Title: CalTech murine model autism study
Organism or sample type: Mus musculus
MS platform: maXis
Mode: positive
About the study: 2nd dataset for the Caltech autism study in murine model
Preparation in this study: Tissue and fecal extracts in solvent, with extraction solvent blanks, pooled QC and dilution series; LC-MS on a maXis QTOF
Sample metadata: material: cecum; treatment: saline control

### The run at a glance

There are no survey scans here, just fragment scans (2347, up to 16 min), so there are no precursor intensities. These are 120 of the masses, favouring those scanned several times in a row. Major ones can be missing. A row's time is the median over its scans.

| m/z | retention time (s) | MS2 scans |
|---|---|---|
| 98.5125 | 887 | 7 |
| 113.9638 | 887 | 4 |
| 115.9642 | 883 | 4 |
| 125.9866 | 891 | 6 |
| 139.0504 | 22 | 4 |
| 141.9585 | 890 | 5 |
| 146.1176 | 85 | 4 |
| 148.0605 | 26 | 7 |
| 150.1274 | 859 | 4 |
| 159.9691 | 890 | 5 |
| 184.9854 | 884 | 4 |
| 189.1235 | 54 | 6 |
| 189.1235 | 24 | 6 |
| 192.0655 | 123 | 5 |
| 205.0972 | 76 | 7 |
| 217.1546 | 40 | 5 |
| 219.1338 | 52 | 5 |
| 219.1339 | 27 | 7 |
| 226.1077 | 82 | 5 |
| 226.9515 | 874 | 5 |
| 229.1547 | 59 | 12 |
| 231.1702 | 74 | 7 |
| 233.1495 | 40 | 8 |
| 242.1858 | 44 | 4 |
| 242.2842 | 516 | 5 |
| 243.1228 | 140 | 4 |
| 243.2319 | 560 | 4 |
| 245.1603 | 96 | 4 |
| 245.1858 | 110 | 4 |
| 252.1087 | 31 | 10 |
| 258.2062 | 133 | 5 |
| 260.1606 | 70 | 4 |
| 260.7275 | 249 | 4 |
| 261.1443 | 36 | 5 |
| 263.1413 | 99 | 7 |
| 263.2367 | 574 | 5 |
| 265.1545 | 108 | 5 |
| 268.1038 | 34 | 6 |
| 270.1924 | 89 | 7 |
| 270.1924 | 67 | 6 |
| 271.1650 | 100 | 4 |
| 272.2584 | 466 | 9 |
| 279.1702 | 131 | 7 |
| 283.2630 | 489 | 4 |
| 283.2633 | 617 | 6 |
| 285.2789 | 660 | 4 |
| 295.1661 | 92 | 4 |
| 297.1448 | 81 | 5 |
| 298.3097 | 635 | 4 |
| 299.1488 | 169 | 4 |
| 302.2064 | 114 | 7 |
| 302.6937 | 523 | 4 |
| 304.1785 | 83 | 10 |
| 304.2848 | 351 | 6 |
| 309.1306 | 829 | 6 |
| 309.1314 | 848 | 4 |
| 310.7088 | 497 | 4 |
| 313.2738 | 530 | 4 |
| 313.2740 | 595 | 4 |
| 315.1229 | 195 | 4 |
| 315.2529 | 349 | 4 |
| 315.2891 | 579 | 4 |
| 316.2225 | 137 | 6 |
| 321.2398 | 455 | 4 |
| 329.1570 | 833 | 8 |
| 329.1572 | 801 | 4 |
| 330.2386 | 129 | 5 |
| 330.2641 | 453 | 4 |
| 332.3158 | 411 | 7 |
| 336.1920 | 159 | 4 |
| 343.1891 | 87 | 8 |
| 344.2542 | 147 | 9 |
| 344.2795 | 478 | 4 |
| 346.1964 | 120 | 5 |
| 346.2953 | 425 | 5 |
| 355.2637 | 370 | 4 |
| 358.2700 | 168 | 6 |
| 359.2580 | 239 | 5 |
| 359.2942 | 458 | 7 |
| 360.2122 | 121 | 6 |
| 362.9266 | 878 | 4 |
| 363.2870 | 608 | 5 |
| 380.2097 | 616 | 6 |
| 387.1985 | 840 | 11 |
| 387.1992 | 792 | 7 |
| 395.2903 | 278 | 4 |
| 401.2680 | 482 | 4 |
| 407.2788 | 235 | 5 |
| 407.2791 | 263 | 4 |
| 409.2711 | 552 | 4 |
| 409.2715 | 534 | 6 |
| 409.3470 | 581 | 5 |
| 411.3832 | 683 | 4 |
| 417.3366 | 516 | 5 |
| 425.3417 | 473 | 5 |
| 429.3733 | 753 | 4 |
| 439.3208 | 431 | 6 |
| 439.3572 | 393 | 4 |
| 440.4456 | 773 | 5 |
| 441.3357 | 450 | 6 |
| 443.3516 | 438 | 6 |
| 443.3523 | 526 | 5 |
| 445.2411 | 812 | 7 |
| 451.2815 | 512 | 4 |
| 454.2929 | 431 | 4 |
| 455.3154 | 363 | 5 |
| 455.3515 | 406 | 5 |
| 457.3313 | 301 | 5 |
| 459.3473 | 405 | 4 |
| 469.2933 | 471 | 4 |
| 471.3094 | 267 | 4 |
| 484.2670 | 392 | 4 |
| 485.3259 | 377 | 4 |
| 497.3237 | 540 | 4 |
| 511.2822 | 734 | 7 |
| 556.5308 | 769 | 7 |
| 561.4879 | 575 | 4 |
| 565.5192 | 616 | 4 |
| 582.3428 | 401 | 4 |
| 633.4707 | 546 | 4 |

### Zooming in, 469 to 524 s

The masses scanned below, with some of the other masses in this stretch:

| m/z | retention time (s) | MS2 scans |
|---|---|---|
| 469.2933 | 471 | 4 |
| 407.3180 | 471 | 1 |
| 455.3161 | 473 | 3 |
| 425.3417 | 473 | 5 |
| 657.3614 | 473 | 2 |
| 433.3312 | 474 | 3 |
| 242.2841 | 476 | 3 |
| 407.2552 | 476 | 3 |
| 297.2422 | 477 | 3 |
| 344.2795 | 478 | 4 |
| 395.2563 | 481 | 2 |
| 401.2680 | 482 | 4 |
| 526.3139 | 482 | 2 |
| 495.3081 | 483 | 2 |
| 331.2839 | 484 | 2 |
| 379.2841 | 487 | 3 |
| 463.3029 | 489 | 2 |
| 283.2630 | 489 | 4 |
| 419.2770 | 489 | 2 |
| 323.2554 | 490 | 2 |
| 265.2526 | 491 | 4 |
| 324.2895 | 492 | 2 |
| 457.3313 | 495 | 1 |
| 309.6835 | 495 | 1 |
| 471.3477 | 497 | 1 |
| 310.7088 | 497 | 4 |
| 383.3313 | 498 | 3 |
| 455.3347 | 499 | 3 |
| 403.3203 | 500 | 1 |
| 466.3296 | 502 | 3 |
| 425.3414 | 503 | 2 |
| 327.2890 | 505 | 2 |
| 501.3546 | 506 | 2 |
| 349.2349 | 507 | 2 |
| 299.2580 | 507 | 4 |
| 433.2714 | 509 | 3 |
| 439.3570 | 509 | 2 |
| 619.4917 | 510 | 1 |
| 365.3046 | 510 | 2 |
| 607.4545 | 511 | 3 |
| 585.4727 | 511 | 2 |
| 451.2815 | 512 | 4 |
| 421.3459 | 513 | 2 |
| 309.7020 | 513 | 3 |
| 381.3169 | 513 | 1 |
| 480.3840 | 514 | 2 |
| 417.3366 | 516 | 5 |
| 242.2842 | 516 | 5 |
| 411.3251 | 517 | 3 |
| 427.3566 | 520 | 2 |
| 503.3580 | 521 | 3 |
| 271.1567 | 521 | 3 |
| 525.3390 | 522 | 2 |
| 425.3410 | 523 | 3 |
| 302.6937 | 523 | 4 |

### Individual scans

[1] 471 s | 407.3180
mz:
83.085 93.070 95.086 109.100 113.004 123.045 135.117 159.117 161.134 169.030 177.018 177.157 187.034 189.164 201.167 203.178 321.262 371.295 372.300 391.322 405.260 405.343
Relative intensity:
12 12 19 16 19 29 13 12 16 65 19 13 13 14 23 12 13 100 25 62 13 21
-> Low-mass fragments fit 159.117 C12H15+, 135.117 C10H15+, 95.086 C7H11+, 93.070 C7H9+.

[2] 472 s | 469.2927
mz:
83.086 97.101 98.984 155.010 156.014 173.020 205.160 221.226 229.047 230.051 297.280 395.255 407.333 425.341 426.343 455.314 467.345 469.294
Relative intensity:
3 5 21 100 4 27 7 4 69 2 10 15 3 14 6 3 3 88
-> Lipid LPG O-16:1 (C22H45O8P, [M+H]+); chains and positions are not fixed. Estimated probability 0.92.
Peak assignments:
  97.101 = C7H13+
  98.984 = H4O4P+
  155.010 = C3H8O5P+
  173.020 = C3H10O6P+
  229.047 = C6H14O7P+
  297.280 = C19H37O2+
  395.255 = C19H40O6P+ (C3H6O2 lost)
  469.294 = C22H46O8P+ (precursor)

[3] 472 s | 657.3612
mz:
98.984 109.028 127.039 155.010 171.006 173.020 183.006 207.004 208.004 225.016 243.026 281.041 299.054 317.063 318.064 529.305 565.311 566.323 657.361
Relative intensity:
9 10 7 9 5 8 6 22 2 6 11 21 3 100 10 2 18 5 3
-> Low-mass fragments fit 127.039 C6H7O3+, 109.028 C6H5O2+.

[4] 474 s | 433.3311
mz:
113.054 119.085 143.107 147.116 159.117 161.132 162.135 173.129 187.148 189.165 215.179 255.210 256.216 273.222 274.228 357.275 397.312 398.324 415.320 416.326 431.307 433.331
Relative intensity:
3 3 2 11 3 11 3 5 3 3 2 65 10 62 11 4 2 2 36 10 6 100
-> Ion formula C27H45O4+; adduct and structure open. Estimated probability 1.00.
Peak assignments:
  119.085 = C9H11+
  147.116 = C11H15+
  159.117 = C12H15+
  161.132 = C12H17+
  187.148 = C14H19+
  189.165 = C14H21+
  255.210 = C19H27+
  273.222 = C19H29O+
  274.228 = C19H30O+•
  415.320 = C27H43O3+ (H2O lost)
  433.331 = C27H45O4+ (precursor)

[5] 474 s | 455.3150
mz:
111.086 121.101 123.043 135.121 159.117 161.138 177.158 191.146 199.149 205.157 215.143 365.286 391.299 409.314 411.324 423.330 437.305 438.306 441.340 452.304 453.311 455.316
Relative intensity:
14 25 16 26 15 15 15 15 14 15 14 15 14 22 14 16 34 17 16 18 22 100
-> Ion formula C29H43O4+; adduct and structure open.

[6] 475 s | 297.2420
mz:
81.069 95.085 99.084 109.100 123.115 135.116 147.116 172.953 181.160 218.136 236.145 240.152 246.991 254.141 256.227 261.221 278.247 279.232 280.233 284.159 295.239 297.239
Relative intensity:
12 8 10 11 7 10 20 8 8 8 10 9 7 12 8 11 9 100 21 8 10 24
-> Ion formula C18H33O3+; adduct and structure open. Estimated probability 1.00.
Peak assignments:
  81.069 = C6H9+
  95.085 = C7H11+
  109.100 = C8H13+
  135.116 = C10H15+
  147.116 = C11H15+
  261.221 = C18H29O+ (2 H2O lost)
  279.232 = C18H31O2+ (H2O lost)
  297.239 = C18H33O3+ (precursor)

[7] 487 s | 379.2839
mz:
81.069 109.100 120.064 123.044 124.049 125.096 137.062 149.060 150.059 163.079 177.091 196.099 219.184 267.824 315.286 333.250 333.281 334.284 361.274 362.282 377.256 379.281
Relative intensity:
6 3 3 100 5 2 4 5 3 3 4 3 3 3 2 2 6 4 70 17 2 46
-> Ion C23H39O4+, likely [M+H]+ of C23H38O4; structure open. Estimated probability 0.96.
Ranked candidates for C23H38O4 [M+H]+:
  10% 17-(3,5-dihydroxyphenyl)heptadecanoic acid, O=C(O)CCCCCCCCCCCCCCCCc1cc(O)cc(O)c1 (in silico)
  90% other
Peak assignments:
  81.069 = C6H9+
  123.044 = C7H7O2+
  149.060 = C9H9O2+
  361.274 = C23H37O3+ (H2O lost)
  362.282 = C23H38O3+•
  379.281 = C23H39O4+ (precursor)

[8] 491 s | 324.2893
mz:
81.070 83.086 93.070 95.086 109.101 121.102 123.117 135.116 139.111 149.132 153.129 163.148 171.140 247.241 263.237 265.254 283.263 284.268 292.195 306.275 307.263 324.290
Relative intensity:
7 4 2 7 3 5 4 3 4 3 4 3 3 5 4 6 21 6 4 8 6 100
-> Ion formula C20H38NO2+; adduct and structure open. Estimated probability 1.00.
Peak assignments:
  81.070 = C6H9+
  83.086 = C6H11+
  93.070 = C7H9+
  95.086 = C7H11+
  109.101 = C8H13+
  121.102 = C9H13+
  123.117 = C9H15+
  135.116 = C10H15+
  139.111 = C9H15O+
  149.132 = C11H17+
  163.148 = C12H19+
  247.241 = C18H31+ (C2H7NO2 lost)
  263.237 = C18H31O+ (C2H7NO lost)
  283.263 = C18H35O2+ (C2H3N lost)
  307.263 = C20H35O2+ (NH3 lost)
  324.290 = C20H38NO2+ (precursor)

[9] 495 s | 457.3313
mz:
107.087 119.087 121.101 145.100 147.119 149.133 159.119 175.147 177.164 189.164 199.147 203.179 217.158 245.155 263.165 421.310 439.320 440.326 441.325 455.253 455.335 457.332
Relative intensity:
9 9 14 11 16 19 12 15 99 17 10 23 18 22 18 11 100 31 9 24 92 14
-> Ion formula C29H45O4+; adduct and structure open. Estimated probability 1.00.
Ranked candidates for C29H44O4 [M+H]+:
  10% CC(C)=CCCC1=C2C(CC3(C)C2CC(O)C2C4(C)CCC(O)C(C)C4CCC23C)OC1=O
  7% CC1C(O)CCC2(C)C1CCC1(C)C2C(=O)C=C2C3CC(C)(C(=O)O)CCC3(C)CCC21C
  83% other
Peak assignments:
  121.101 = C9H13+
  145.100 = C11H13+
  149.133 = C11H17+
  175.147 = C13H19+
  177.164 = C13H21+
  189.164 = C14H21+
  199.147 = C15H19+
  203.179 = C15H23+
  217.158 = C15H21O+
  421.310 = C29H41O2+ (2 H2O lost)
  439.320 = C29H43O3+ (H2O lost)
  457.332 = C29H45O4+ (precursor)

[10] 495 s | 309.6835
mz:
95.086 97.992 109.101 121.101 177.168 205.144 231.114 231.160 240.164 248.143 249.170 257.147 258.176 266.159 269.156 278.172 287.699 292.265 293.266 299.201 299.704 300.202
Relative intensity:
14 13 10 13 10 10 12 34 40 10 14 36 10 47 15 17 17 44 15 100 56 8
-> Low-mass fragments fit 109.101 C8H13+, 95.086 C7H11+.

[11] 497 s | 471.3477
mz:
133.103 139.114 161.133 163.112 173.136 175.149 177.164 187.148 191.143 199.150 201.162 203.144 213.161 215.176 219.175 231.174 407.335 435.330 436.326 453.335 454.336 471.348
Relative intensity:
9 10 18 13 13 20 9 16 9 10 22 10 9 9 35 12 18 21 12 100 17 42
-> Ion formula C30H47O4+; adduct and structure open. Estimated probability 0.99.
Peak assignments:
  161.133 = C12H17+
  163.112 = C11H15O+
  177.164 = C13H21+
  187.148 = C14H19+
  191.143 = C13H19O+
  203.144 = C14H19O+
  219.175 = C15H23O+
  231.174 = C16H23O+
  453.335 = C30H45O3+ (H2O lost)
  471.348 = C30H47O4+ (precursor)

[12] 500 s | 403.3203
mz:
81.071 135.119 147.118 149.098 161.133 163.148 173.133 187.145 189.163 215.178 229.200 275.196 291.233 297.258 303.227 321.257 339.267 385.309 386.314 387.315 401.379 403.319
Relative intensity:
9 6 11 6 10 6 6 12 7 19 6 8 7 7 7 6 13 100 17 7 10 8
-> Ion formula C26H43O3+; adduct and structure open. Estimated probability 1.00. Likely class: Steroids and steroid derivatives.
Peak assignments:
  161.133 = C12H17+
  163.148 = C12H19+
  173.133 = C13H17+
  189.163 = C14H21+
  297.258 = C22H33+
  321.257 = C24H33+
  339.267 = C24H35O+
  385.309 = C26H41O2+ (H2O lost)
  403.319 = C26H43O3+ (precursor)

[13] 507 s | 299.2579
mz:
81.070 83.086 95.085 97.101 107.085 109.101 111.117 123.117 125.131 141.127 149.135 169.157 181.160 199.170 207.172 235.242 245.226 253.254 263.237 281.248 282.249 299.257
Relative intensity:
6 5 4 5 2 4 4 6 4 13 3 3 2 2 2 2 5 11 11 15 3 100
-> Ion formula C18H35O3+; adduct and structure open. Estimated probability 1.00.
Peak assignments:
  81.070 = C6H9+
  83.086 = C6H11+
  95.085 = C7H11+
  97.101 = C7H13+
  107.085 = C8H11+
  109.101 = C8H13+
  111.117 = C8H15+
  123.117 = C9H15+
  141.127 = C9H17O+
  199.170 = C12H23O2+
  235.242 = C17H31+ (CH2O2 + H2O lost)
  245.226 = C18H29+ (3 H2O lost)
  263.237 = C18H31O+ (2 H2O lost)
  281.248 = C18H33O2+ (H2O lost)
  299.257 = C18H35O3+ (precursor)

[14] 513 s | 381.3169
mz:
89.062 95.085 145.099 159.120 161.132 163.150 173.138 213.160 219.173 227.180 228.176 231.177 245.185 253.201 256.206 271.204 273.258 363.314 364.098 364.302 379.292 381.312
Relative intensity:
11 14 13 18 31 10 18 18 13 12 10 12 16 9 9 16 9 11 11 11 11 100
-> Low-mass fragments fit 161.132 C12H17+, 95.085 C7H11+.

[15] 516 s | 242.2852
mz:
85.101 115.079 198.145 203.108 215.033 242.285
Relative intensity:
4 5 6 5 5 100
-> Best ion formula, uncertain: C16H36N+. A better scan would help confirm this.

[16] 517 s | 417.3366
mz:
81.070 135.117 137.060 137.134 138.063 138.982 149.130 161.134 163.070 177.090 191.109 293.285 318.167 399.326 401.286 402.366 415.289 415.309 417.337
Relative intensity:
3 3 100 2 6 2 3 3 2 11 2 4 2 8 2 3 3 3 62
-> Ion C27H45O3+, likely [M+H]+ of C27H44O3; structure open. Estimated probability 0.88.
Peak assignments:
  137.060 = C8H9O2+
  177.090 = C11H13O2+
  399.326 = C27H43O2+ (H2O lost)
  417.337 = C27H45O3+ (precursor)

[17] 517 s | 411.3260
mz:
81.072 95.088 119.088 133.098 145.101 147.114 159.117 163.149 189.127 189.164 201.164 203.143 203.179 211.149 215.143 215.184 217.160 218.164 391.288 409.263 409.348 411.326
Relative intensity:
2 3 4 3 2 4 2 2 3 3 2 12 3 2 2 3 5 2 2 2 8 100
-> Ion formula C28H43O2+; adduct and structure open.

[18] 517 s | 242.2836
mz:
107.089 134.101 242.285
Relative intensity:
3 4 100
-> Best ion formula, uncertain: C16H36N+. A better scan would help confirm this.

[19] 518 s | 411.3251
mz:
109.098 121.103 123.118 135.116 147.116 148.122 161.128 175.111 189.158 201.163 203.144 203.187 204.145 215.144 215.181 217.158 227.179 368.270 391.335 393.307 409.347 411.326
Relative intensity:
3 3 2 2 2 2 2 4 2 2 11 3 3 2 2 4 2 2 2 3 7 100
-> Best ion formula, uncertain: C28H43O2+.

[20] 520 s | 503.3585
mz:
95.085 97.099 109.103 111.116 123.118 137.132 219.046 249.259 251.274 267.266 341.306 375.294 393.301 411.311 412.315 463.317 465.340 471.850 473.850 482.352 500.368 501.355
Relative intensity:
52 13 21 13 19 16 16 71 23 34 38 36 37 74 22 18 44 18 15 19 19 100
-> Best ion formula, uncertain: C27H51O8+. A better scan would help confirm this.

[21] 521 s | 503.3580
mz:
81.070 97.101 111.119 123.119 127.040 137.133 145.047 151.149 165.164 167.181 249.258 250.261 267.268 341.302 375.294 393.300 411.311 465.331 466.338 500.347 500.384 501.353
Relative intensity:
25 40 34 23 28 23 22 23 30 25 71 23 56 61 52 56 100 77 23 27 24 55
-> Best ion formula, uncertain: C27H51O8+. A better scan would help confirm this.

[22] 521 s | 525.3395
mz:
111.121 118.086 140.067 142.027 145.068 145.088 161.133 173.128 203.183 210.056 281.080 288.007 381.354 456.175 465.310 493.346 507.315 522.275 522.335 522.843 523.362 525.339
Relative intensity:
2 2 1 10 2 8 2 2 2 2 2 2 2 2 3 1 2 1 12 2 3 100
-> Best ion formula, uncertain: C27H50NaO8+. Another ion of the same compound would help confirm this.

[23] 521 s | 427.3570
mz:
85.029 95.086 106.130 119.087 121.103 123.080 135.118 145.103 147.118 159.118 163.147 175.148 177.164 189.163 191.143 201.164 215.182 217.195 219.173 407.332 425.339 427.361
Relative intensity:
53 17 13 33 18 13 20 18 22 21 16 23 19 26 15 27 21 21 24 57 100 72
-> Low-mass fragments fit 123.080 C8H11O+, 95.086 C7H11+.

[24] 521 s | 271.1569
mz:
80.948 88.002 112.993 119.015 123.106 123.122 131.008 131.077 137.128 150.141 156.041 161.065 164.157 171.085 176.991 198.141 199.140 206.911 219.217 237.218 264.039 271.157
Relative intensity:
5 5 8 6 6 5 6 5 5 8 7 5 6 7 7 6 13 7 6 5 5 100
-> No annotation.

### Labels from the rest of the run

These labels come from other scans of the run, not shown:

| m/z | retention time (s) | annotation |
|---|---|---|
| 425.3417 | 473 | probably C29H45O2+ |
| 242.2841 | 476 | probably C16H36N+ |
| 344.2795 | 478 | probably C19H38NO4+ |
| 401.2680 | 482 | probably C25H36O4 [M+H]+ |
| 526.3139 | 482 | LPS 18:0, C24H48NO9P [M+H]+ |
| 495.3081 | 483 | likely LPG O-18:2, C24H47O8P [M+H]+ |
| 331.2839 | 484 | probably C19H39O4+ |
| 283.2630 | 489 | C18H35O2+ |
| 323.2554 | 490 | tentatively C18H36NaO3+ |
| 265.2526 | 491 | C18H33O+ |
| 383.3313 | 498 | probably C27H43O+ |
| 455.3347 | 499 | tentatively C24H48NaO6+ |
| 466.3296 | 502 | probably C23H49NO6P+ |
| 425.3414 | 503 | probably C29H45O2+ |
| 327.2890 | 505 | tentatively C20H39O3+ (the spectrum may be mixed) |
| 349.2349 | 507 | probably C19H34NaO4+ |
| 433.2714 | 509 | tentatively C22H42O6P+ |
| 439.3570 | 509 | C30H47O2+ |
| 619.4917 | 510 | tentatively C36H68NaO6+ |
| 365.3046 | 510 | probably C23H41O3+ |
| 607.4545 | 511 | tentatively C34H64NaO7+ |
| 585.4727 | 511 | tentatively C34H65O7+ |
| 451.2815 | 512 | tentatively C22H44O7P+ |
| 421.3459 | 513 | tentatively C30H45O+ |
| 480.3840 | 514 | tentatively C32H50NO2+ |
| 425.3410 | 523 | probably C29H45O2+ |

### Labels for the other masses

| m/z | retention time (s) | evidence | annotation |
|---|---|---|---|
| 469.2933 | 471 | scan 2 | LPG O-16:1, C22H45O8P [M+H]+ |
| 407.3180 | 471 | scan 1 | unknown |
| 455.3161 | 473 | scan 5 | probably C29H43O4+ |
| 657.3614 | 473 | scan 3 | unknown |
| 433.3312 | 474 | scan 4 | C27H45O4+ |
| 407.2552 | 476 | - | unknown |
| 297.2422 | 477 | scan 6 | C18H33O3+ |
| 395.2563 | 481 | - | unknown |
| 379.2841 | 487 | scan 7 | probably C23H38O4 [M+H]+ |
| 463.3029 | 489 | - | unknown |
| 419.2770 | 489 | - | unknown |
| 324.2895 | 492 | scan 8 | C20H38NO2+ |
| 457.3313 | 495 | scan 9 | C29H45O4+ |
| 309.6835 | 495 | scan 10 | unknown |
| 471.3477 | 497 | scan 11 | C30H47O4+ |
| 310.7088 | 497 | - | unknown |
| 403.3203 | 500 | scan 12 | C26H43O3+ |
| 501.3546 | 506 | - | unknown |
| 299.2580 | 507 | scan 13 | C18H35O3+ |
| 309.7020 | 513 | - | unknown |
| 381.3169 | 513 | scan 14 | unknown |
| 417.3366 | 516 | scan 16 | probably C27H44O3 [M+H]+ |
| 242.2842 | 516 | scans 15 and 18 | tentatively C16H36N+ |
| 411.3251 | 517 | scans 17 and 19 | probably C28H43O2+ |
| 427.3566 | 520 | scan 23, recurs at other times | unknown (perhaps background, or a peak's tail) |
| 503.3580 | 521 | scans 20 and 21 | tentatively C27H51O8+ |
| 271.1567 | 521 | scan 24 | unknown |
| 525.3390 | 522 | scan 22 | tentatively C27H50NaO8+ |
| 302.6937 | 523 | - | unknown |